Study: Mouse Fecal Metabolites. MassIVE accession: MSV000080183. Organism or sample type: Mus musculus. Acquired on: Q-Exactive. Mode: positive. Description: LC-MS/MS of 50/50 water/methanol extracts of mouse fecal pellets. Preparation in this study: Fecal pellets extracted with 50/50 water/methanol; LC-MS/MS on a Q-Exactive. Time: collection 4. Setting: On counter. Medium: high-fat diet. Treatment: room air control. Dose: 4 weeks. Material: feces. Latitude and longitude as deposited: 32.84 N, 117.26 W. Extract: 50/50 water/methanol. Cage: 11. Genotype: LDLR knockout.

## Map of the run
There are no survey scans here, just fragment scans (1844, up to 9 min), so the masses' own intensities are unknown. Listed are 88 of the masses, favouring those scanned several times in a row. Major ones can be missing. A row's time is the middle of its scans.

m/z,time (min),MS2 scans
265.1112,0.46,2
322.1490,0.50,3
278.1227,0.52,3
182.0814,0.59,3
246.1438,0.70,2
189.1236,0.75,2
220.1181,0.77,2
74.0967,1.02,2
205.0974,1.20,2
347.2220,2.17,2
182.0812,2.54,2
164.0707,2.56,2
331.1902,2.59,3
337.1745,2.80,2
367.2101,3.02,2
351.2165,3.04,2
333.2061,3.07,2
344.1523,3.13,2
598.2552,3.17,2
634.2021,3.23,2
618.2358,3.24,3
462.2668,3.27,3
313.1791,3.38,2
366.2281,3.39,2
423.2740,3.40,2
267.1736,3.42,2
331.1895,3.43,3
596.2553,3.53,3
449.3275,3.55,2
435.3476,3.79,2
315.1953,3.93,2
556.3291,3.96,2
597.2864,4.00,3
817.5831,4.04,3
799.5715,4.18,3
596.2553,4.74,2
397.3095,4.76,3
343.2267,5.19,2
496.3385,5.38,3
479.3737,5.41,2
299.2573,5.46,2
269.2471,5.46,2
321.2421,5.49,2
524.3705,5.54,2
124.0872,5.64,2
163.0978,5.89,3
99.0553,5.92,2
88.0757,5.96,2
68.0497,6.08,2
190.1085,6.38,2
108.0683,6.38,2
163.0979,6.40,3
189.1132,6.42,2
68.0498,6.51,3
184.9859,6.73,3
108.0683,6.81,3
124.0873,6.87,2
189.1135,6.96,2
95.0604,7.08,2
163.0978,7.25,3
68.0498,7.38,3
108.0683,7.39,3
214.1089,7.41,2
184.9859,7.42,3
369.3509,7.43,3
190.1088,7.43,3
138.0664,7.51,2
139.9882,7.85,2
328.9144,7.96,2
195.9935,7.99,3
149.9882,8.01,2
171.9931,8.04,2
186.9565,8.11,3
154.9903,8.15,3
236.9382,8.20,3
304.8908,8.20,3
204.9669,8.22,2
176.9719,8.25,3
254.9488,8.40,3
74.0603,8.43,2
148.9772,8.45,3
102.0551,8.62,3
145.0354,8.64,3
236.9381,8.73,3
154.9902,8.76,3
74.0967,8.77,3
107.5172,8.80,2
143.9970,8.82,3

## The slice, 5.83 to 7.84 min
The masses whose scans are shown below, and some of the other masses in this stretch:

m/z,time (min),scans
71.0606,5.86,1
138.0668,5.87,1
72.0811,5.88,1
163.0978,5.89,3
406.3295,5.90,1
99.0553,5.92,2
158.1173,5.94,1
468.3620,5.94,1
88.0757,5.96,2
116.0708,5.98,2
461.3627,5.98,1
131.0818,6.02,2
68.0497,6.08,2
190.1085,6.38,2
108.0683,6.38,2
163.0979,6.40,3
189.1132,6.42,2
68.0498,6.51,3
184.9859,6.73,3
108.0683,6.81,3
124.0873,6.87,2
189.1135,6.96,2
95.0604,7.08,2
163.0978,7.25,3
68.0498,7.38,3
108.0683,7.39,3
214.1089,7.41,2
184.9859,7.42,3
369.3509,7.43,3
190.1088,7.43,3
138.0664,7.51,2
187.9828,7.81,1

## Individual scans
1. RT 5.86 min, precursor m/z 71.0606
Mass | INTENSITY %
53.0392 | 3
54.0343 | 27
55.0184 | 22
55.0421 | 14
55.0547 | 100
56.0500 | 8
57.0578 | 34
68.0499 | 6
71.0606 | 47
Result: Ion C3H7N2+, likely [M+H]+ of C3H6N2; structure open.

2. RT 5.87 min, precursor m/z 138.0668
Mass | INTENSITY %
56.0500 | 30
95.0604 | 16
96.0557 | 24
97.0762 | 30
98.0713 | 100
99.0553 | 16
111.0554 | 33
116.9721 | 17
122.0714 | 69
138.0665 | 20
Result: Ion formula probably C6H8N3O+. Confidence 0.74.
Peak assignments:
  56.0500 C3H6N+ (loss of C3H2N2O)
  95.0604 C5H7N2+ (loss of HNCO)
  96.0557 C4H6N3+ (loss of C2H2O)
  99.0553 C4H7N2O+ (loss of C2HN)
  111.0554 C5H7N2O+ (loss of HCN)
  138.0665 C6H8N3O+ precursor

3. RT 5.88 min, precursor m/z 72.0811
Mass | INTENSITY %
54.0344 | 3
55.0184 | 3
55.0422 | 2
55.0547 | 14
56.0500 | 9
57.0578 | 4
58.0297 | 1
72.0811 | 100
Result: Ion C4H10N+, likely [M+H]+ of C4H9N; structure open. Confidence 0.91.
Possible structures for C4H9N [M+H]+ (probability):
  26% Pyrrolidine, C1CCNC1
  8% 3-Buten-1-amine, C=CCCN
  3% cyclopropyl(methanidyl)azanium, [CH2-][NH2+]C1CC1
  63% something else
Peak assignments:
  55.0547 C4H7+ (loss of NH3)
  56.0500 C3H6N+ (loss of CH4)
  72.0811 C4H10N+ precursor

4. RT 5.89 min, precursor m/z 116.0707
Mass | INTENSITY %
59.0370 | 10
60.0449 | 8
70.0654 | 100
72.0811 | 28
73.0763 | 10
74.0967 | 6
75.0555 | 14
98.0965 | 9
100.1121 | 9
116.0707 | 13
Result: [M+H]+ of C5H9NO2, probably Proline, O=C(O)C1CCCN1. Confidence 0.71. Class: Carboxylic acids and derivatives.
Possible structures for C5H9NO2 [M+H]+ (probability):
  71% Proline, O=C(O)C1CCCN1
  5% 2-(prop-1-enylamino)acetic acid, CC=CNCC(=O)O
  24% something else
Peak assignments:
  60.0449 C2H6NO+ (loss of C3H4O)
  70.0654 C4H8N+ pyrrolinium (proline/pyrrolidine immonium)
  72.0811 C4H10N+ (loss of CO2)
  116.0707 C5H10NO2+ precursor

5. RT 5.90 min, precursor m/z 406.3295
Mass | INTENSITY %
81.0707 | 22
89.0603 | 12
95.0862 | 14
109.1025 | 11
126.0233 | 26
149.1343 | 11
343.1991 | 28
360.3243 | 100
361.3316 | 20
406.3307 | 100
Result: Ion formula probably C25H44NO3+. Confidence 0.54.
Peak assignments:
  81.0707 C6H9+
  95.0862 C7H11+
  360.3243 C24H42NO+ (loss of CH2O2)
  361.3316 C24H43NO+•
  406.3307 C25H44NO3+ precursor

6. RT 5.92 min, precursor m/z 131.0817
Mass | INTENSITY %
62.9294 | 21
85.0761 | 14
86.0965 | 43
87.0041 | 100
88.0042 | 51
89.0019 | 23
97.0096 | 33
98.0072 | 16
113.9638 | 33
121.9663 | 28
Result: Ion formula C5H11N2O2+; adduct and structure open. A better scan would help confirm this. Much of the strong signal is not assigned to this ion.

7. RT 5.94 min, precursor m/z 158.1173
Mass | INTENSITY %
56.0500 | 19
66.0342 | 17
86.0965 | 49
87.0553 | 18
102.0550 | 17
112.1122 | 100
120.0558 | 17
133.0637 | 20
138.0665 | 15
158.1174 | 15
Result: Ion C8H16NO2+, likely [M+H]+ of C8H15NO2; structure open. Confidence 0.85.
Possible structures for C8H15NO2 [M+H]+ (probability):
  19% 2-methyl-4-(2-methylpropyl)-1,3-oxazolidin-5-one, CC(C)CC1NC(C)OC1=O
  81% something else
Peak assignments:
  56.0500 C3H6N+ (loss of C5H10O2)
  66.0342 C4H4N+
  86.0965 C5H12N+ (loss of C3H4O2)
  102.0550 C4H8NO2+ (loss of C4H8)
  112.1122 C7H14N+ (loss of CH2O2)
  158.1174 C8H16NO2+ precursor

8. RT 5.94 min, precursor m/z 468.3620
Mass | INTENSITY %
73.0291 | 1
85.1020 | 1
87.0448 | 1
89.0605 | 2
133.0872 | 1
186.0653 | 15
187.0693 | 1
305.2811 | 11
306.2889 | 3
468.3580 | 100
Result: By mass alone: 89.0605 C4H9O2+, 87.0448 C4H7O2+, 85.1020 C6H13+. Commonly read as 89.0605 (polyethylene glycol unit), though other structures fit. No confident formula. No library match.

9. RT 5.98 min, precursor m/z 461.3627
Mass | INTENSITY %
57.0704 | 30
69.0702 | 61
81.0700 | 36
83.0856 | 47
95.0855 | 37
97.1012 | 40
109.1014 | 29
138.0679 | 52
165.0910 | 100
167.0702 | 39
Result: Ion formula probably C29H49O4+. Confidence 0.78.
Peak assignments:
  57.0704 C4H9+
  69.0702 C5H9+
  81.0700 C6H9+
  83.0856 C6H11+
  95.0855 C7H11+
  97.1012 C7H13+
  109.1014 C8H13+
  138.0679 C8H10O2+•
  165.0910 C10H13O2+
  167.0702 C9H11O3+

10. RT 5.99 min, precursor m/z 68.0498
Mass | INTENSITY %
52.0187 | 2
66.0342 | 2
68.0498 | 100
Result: Ion C4H6N+, likely [M+H]+ of C4H5N; structure open.

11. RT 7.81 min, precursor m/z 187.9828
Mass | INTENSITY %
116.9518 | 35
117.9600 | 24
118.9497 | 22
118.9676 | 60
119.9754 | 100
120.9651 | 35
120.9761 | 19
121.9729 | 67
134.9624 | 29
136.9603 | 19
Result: Reads as inorganic or metal-containing ion. Confidence 0.80.

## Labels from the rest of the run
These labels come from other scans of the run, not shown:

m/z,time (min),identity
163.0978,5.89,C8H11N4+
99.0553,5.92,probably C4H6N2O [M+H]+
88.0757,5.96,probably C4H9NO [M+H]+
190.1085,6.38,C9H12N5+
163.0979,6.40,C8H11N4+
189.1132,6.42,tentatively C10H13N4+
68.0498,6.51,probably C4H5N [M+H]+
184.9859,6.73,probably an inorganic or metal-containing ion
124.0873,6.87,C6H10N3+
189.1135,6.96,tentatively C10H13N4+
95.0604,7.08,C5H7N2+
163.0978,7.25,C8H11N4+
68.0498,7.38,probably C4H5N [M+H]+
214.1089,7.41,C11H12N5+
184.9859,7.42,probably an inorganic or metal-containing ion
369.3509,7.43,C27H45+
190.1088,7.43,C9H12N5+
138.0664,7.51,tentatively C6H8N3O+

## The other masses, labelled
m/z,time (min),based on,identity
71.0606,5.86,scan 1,probably C3H6N2 [M+H]+
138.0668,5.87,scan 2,tentatively C6H8N3O+
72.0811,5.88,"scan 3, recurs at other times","probably C4H9N [M+H]+ (perhaps background, or a peak's tail)"
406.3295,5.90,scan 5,tentatively C25H44NO3+
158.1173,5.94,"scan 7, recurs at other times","probably C8H15NO2 [M+H]+ (perhaps background, or a peak's tail)"
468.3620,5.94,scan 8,unknown
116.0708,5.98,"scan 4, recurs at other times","likely Proline, C5H9NO2 [M+H]+ (perhaps background, or a peak's tail)"
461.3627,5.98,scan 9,tentatively C29H49O4+
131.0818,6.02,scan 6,probably C5H11N2O2+ (the spectrum may be mixed)
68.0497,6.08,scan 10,probably C4H5N [M+H]+
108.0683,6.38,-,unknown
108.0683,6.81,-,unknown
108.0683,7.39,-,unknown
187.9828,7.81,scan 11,probably an inorganic or metal-containing ion